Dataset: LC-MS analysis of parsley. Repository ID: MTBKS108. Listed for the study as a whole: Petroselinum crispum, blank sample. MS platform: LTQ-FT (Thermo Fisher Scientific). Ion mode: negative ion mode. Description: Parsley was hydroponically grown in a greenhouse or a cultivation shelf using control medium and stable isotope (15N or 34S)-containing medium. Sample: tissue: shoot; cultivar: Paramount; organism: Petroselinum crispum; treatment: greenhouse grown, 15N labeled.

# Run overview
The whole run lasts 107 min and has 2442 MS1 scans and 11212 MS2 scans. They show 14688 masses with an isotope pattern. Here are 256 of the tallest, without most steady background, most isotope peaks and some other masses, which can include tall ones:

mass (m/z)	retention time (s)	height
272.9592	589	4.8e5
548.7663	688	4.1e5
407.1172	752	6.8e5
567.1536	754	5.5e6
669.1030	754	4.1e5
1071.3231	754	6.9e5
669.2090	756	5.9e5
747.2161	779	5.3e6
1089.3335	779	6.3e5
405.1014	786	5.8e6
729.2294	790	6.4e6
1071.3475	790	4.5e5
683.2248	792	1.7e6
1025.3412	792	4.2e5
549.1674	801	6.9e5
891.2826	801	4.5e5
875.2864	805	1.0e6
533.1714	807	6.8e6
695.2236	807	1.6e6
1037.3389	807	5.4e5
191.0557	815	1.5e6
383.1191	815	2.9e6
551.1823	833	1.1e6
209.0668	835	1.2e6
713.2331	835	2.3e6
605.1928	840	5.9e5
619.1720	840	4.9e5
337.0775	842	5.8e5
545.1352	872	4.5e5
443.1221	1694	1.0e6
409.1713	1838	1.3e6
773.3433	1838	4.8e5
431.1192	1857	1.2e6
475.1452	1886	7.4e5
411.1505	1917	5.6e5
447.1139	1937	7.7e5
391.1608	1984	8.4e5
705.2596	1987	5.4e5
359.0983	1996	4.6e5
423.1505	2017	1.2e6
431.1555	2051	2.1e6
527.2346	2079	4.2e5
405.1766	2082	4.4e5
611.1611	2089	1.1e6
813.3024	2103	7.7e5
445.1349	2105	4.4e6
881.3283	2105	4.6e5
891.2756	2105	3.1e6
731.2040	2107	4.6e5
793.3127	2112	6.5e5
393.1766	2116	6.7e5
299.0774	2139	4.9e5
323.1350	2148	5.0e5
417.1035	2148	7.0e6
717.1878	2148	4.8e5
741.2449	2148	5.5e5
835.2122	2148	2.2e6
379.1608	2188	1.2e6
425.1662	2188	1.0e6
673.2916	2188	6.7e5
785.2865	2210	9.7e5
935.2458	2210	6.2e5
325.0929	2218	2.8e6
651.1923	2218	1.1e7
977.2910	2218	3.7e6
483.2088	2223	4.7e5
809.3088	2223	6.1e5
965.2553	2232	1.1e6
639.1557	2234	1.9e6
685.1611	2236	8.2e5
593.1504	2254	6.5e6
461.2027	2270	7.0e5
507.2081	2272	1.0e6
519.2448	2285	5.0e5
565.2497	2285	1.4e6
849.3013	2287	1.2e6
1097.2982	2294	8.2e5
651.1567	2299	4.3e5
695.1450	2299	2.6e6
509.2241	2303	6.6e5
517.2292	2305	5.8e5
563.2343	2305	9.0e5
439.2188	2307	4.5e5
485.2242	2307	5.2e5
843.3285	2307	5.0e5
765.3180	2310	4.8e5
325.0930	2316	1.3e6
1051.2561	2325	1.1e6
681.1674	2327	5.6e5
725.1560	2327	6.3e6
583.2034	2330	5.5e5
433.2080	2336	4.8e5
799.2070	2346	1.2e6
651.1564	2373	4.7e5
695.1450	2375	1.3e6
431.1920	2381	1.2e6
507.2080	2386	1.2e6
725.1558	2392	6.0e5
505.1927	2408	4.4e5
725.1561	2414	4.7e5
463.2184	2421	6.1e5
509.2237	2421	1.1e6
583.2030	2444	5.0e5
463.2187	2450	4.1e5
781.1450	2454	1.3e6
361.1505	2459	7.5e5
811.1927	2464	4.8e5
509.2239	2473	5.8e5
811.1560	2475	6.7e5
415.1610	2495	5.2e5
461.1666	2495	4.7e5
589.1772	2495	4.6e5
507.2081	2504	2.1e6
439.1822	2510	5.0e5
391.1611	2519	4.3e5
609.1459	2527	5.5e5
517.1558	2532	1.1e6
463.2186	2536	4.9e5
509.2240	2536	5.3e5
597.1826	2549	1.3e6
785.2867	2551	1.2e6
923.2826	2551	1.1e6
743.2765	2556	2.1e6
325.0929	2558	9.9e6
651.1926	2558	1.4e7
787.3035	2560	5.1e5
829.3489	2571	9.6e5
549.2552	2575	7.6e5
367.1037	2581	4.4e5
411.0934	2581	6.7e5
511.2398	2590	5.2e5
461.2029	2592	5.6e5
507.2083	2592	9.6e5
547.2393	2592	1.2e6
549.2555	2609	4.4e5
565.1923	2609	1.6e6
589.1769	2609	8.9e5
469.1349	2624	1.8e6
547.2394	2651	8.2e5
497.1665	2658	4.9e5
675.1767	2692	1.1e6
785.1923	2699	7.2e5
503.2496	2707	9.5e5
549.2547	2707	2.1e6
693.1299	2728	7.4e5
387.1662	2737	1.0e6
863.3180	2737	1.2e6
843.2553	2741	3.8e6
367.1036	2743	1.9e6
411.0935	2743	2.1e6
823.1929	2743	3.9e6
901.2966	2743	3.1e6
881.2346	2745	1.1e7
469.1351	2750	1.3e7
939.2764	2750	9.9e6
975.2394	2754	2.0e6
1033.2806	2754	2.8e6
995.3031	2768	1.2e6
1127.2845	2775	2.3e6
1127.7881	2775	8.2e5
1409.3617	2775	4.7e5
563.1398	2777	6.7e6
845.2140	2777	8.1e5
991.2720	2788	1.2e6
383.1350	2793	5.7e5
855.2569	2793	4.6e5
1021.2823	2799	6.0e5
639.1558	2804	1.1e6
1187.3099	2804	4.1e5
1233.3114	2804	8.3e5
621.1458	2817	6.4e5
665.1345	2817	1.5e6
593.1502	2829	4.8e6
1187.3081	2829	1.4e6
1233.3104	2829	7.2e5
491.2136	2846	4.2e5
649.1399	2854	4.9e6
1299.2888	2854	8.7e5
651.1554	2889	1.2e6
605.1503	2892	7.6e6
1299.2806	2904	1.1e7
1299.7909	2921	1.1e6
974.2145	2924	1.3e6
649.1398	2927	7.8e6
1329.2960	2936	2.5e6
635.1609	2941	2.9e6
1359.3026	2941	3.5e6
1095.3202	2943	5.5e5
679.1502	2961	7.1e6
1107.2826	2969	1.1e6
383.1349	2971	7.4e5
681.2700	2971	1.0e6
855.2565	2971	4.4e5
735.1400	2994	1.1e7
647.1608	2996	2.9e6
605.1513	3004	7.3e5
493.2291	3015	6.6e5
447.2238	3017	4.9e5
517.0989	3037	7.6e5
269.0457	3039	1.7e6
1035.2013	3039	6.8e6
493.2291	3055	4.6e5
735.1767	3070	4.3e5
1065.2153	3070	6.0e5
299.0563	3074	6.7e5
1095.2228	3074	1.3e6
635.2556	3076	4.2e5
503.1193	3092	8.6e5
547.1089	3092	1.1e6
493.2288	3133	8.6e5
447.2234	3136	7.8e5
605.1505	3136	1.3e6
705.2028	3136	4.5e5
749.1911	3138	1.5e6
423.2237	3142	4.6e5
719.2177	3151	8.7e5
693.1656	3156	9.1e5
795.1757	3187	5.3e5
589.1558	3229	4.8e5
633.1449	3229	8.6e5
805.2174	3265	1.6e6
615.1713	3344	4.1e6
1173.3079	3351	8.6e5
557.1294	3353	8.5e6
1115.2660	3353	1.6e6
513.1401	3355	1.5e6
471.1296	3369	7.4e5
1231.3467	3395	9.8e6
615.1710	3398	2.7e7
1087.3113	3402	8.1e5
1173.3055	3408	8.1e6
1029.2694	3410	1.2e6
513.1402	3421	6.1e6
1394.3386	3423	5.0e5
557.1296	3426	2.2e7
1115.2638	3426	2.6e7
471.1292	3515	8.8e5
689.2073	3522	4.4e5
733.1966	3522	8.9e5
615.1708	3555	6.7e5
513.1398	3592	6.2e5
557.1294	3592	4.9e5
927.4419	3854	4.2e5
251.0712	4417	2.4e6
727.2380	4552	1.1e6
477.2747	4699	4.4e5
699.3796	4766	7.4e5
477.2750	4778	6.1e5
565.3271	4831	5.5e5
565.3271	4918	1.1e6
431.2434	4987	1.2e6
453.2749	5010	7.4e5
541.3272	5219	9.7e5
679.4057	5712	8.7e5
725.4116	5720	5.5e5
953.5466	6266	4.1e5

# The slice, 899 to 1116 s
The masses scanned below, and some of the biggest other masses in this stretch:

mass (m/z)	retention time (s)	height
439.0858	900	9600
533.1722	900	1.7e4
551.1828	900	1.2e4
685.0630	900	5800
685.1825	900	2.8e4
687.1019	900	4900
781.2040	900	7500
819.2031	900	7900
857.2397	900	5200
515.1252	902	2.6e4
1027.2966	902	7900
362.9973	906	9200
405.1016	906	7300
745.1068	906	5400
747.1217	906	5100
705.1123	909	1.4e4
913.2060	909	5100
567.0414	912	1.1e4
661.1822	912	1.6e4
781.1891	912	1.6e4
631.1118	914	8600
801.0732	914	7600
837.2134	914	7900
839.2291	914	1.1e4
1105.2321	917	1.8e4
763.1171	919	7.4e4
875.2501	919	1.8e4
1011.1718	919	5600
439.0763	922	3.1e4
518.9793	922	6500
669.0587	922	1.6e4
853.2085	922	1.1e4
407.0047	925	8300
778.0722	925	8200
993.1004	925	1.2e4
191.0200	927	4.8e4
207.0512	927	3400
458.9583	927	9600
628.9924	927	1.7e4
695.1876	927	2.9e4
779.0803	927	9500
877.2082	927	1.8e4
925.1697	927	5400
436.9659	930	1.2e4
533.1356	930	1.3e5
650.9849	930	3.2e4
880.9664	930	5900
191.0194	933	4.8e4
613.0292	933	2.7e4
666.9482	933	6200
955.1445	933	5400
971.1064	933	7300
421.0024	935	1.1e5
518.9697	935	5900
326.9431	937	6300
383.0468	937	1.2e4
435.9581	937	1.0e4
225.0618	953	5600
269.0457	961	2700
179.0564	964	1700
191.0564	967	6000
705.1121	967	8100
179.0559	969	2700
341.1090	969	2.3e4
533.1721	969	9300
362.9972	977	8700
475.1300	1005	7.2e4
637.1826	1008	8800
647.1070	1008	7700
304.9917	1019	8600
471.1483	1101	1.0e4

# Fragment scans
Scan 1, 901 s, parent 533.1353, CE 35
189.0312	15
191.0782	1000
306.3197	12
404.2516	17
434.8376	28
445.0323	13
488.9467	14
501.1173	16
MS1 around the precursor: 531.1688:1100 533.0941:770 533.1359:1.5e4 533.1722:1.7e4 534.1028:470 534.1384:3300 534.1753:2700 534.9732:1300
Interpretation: Ion formula probably C18H29O18-. This scan alone may not settle the call. Much of the strong signal is not assigned to this ion. The spectrum may be mixed.

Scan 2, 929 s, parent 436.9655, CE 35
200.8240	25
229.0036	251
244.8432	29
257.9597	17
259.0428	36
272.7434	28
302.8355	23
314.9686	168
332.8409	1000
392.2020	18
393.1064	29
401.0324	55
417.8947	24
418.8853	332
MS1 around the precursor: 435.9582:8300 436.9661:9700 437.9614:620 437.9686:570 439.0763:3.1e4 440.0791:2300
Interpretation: Likely inorganic or metal-containing ion. Estimated probability 0.65.

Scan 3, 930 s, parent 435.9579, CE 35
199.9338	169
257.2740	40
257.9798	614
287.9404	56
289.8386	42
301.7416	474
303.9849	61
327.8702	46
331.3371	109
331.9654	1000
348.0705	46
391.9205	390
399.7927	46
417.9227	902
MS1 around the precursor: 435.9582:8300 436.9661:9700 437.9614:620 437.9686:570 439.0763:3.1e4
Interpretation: Likely inorganic or metal-containing ion. Estimated probability 0.65.

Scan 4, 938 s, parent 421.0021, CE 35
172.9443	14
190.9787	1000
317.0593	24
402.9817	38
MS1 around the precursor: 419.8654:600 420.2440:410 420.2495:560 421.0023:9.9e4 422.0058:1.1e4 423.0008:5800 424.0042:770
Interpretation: Likely inorganic or metal-containing ion. Estimated probability 0.65.

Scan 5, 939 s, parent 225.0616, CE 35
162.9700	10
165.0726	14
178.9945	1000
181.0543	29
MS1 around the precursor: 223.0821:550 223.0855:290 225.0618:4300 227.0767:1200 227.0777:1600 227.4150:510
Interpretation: Ion formula probably C7H13O8-. This ion alone may not settle the call. Much of the strong signal is not assigned to this ion.

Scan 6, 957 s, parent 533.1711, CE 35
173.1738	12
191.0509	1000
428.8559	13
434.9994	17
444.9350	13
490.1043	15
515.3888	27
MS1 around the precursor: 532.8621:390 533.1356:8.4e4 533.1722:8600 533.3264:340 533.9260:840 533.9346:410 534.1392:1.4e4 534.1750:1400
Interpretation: Formula candidates: C32H25N2O6-, score 0.14. The spectrum may be mixed.

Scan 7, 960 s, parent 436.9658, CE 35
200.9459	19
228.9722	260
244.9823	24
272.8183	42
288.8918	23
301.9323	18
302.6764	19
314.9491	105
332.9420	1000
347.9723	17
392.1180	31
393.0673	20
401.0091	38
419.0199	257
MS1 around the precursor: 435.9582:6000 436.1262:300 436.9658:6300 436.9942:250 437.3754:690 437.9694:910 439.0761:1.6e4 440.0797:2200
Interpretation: Likely inorganic or metal-containing ion. Estimated probability 0.65.

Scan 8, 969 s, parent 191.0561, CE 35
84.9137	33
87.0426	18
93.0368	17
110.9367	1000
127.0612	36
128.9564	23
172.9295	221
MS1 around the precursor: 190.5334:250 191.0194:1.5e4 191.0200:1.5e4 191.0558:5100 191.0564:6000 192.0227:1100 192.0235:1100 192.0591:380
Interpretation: Ion formula probably C7H11O6-. This scan alone may not settle the call. Much of the strong signal is not assigned to this ion. The spectrum may be mixed.

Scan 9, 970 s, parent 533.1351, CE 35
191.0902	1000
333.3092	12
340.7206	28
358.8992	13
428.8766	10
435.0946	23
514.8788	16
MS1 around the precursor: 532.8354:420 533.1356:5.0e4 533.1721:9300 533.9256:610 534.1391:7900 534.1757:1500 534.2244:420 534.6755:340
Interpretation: Formula candidates: C22H29O13S-, score 0.25.

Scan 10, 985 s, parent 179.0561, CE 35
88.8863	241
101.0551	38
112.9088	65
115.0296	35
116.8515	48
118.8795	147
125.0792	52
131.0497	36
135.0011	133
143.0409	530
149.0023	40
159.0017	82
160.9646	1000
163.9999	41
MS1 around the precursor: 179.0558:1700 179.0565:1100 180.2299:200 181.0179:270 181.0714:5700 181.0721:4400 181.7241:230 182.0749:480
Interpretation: Ion formula probably C6H11O6-. This scan alone may not settle the call. Much of the strong signal is not assigned to this ion.

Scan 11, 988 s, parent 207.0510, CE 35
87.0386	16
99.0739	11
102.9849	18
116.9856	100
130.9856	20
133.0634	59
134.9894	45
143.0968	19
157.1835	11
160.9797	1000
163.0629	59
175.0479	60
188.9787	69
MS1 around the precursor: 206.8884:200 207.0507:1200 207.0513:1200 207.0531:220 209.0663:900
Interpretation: Ion formula probably C7H11O7-. This scan alone may not settle the call. Much of the strong signal is not assigned to this ion. The spectrum may be mixed.

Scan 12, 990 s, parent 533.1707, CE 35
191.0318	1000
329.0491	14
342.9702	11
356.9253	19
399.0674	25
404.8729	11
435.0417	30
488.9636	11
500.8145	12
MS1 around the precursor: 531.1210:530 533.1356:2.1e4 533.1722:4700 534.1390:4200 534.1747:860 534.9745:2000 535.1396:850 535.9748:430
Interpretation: Formula candidates: C24H29N4O8S-, score 0.11; C32H25N2O6-, score 0.10. The spectrum may be mixed.

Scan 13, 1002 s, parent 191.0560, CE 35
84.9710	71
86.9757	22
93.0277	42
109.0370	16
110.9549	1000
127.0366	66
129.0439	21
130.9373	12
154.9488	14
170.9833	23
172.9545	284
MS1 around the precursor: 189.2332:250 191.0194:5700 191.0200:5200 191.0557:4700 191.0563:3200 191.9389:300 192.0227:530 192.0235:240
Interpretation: Ion formula probably C7H11O6-. This scan alone may not settle the call. Much of the strong signal is not assigned to this ion. The spectrum may be mixed.

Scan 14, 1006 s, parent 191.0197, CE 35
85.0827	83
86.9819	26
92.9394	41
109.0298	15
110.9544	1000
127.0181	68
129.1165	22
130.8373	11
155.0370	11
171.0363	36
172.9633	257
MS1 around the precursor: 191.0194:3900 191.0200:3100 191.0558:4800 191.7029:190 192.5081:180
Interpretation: Likely inorganic or metal-containing ion. Estimated probability 0.80. The spectrum may be mixed.

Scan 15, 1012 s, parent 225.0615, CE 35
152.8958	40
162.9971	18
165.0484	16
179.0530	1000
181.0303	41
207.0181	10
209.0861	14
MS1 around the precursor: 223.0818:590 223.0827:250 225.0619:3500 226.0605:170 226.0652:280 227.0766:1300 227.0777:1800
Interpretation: Composition C7H13O8-; not identified further.

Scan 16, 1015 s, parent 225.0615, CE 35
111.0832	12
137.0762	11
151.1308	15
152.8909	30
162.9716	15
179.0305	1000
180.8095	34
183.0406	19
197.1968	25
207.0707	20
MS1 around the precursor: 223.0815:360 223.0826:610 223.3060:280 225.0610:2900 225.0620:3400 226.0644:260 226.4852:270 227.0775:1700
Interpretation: Ion formula probably C7H13O8-. Much of the strong signal is not assigned to this ion.

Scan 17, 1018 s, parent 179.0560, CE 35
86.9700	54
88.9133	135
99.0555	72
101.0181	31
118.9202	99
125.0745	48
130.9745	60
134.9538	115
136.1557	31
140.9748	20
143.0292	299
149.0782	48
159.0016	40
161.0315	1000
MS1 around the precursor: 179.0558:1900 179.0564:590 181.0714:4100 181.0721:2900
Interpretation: Ion formula probably C6H11O6-. Much of the strong signal is not assigned to this ion.

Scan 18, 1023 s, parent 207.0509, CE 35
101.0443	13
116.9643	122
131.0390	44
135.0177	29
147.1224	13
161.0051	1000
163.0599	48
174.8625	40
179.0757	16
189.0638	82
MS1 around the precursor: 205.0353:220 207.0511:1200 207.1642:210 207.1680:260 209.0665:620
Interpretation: Ion formula probably C7H11O7-. This scan alone may not settle the call. Much of the strong signal is not assigned to this ion.

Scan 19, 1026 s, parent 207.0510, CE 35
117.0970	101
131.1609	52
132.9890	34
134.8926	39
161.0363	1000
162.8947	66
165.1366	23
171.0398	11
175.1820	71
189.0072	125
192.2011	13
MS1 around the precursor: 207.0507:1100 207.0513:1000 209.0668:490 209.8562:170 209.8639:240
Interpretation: Ion formula probably C7H11O7-. This scan alone may not settle the call. Much of the strong signal is not assigned to this ion.

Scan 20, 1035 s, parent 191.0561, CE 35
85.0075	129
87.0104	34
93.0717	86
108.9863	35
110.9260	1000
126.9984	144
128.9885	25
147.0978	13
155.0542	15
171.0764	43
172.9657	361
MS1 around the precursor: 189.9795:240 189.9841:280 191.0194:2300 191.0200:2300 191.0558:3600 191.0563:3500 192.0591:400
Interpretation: Ion formula probably C7H11O6-. Much of the strong signal is not assigned to this ion. The spectrum may be mixed.

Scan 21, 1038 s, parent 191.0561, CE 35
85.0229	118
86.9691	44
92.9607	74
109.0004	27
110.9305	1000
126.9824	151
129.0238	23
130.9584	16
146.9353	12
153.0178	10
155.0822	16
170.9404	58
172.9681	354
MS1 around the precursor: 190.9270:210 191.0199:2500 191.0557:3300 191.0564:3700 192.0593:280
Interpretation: Ion formula probably C7H11O6-. Much of the strong signal is not assigned to this ion. The spectrum may be mixed.

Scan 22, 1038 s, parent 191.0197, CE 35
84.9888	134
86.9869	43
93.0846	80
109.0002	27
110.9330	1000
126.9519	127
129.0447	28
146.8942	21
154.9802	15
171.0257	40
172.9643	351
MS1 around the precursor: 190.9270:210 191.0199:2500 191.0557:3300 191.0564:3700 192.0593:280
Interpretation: Likely inorganic or metal-containing ion. This scan alone may not settle the call. Estimated probability 0.78. The spectrum may be mixed.

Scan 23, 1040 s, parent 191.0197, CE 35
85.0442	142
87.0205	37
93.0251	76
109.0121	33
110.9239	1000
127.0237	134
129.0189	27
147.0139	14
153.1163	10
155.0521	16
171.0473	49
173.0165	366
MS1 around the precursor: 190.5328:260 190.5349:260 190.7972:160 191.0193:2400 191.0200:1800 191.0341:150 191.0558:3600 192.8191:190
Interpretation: Ion formula probably C6H7O7-. This scan alone may not settle the call. Much of the strong signal is not assigned to this ion. The spectrum may be mixed.

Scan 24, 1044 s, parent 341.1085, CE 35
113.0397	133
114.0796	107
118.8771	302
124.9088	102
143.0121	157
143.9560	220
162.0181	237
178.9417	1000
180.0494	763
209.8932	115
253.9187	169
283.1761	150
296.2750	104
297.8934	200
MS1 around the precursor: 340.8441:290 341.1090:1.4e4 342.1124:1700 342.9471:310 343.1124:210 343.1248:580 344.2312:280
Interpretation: Ion formula probably C12H21O11-. This scan alone may not settle the call. Much of the strong signal is not assigned to this ion.

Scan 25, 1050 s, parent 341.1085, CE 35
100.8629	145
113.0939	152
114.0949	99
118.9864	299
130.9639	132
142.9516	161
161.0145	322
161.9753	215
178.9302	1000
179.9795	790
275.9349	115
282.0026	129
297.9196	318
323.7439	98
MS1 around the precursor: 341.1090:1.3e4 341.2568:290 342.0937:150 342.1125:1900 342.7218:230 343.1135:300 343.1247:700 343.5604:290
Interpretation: Ion formula probably C12H21O11-. This ion alone may not settle the call. Much of the strong signal is not assigned to this ion.

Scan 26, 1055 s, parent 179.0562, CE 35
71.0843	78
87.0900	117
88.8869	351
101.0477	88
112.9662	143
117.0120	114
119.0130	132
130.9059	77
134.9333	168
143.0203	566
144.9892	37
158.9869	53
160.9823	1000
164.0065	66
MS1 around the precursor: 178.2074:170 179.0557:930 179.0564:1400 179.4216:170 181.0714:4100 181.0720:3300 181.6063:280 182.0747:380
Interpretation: Ion formula probably C6H11O6-. This scan alone may not settle the call. Much of the strong signal is not assigned to this ion.

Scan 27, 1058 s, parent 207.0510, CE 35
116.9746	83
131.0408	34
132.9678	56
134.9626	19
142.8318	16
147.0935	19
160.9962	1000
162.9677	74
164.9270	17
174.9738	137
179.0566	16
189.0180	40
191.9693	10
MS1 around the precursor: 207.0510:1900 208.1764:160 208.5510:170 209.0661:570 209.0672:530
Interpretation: Composition C7H11O7-; not identified further. This scan alone may not settle the call. Much of the strong signal is not assigned to this ion.

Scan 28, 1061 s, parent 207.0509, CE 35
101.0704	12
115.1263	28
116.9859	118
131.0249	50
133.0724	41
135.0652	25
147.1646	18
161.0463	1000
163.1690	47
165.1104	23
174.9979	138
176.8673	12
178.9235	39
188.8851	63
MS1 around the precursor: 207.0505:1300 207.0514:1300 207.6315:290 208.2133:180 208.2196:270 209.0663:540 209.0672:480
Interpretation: Composition C7H11O7-; not identified further. Estimated probability 0.97.
Peak assignments: 161.0463 C6H9O5- (loss of CH2O2)

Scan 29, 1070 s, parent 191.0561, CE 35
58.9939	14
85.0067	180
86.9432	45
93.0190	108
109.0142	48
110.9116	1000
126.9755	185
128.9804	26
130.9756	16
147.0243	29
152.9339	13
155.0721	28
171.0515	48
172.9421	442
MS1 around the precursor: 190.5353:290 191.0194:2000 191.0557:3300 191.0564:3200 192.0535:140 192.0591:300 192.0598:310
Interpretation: Ion formula probably C7H11O6-. Much of the strong signal is not assigned to this ion. The spectrum may be mixed.

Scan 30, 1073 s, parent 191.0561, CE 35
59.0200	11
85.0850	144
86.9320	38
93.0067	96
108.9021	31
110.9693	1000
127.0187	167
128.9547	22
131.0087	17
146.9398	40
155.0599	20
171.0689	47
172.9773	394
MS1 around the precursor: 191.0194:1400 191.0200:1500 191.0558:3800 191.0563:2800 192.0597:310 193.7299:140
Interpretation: Ion formula probably C7H11O6-. This scan alone may not settle the call. Much of the strong signal is not assigned to this ion. The spectrum may be mixed.

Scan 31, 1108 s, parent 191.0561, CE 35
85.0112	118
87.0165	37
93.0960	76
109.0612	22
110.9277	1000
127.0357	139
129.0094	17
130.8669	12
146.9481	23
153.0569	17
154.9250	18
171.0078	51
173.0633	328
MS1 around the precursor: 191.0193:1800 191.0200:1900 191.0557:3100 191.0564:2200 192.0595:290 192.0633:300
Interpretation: Ion formula probably C7H11O6-. Much of the strong signal is not assigned to this ion. The spectrum may be mixed.

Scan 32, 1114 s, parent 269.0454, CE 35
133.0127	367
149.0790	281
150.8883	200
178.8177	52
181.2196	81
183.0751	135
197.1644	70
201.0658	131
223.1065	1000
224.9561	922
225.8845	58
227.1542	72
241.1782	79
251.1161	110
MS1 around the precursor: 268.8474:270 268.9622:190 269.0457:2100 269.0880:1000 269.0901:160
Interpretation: Composition C15H9O5-; not identified further. This scan alone may not settle the call. Much of the strong signal is not assigned to this ion.

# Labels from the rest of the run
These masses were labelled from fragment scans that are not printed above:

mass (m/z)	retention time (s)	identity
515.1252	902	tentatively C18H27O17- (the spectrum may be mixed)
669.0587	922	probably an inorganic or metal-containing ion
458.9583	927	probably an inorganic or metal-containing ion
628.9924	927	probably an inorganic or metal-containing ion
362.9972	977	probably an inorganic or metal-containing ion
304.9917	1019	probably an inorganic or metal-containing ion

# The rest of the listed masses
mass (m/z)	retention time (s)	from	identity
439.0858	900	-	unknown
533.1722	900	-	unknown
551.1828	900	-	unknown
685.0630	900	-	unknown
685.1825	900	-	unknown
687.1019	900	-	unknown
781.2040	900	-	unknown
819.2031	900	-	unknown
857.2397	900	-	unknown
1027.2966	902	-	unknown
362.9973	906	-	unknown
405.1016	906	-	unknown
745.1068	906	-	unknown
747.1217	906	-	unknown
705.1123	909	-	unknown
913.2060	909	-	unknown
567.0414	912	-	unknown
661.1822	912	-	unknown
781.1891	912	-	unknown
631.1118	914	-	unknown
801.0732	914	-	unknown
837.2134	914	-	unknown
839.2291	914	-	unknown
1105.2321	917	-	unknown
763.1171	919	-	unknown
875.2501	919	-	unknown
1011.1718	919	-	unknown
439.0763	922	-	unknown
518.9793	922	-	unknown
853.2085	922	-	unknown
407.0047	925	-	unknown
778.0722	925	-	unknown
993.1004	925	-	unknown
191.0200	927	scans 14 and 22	probably an inorganic or metal-containing ion
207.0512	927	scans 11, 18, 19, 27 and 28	tentatively C7H11O7- (the spectrum may be mixed)
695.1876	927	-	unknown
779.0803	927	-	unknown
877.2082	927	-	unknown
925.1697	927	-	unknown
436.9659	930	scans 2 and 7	probably an inorganic or metal-containing ion
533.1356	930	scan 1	tentatively C18H29O18- (the spectrum may be mixed)
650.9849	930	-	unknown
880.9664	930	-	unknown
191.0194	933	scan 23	tentatively C6H7O7- (the spectrum may be mixed)
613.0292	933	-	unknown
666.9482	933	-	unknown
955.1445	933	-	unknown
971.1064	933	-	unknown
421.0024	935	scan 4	probably an inorganic or metal-containing ion
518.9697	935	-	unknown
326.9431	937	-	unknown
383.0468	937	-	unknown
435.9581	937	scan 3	probably an inorganic or metal-containing ion
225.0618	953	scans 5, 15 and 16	tentatively C7H13O8- (the spectrum may be mixed)
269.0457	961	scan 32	probably C15H9O5- (the spectrum may be mixed)
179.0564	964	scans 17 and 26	tentatively C6H11O6- (the spectrum may be mixed)
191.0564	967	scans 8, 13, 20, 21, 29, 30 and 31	tentatively C7H11O6- (the spectrum may be mixed)
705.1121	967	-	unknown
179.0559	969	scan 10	tentatively C6H11O6- (the spectrum may be mixed)
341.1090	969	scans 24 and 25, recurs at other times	tentatively C12H21O11- (the spectrum may be mixed) (perhaps background, or a peak's tail)
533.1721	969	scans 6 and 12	unknown
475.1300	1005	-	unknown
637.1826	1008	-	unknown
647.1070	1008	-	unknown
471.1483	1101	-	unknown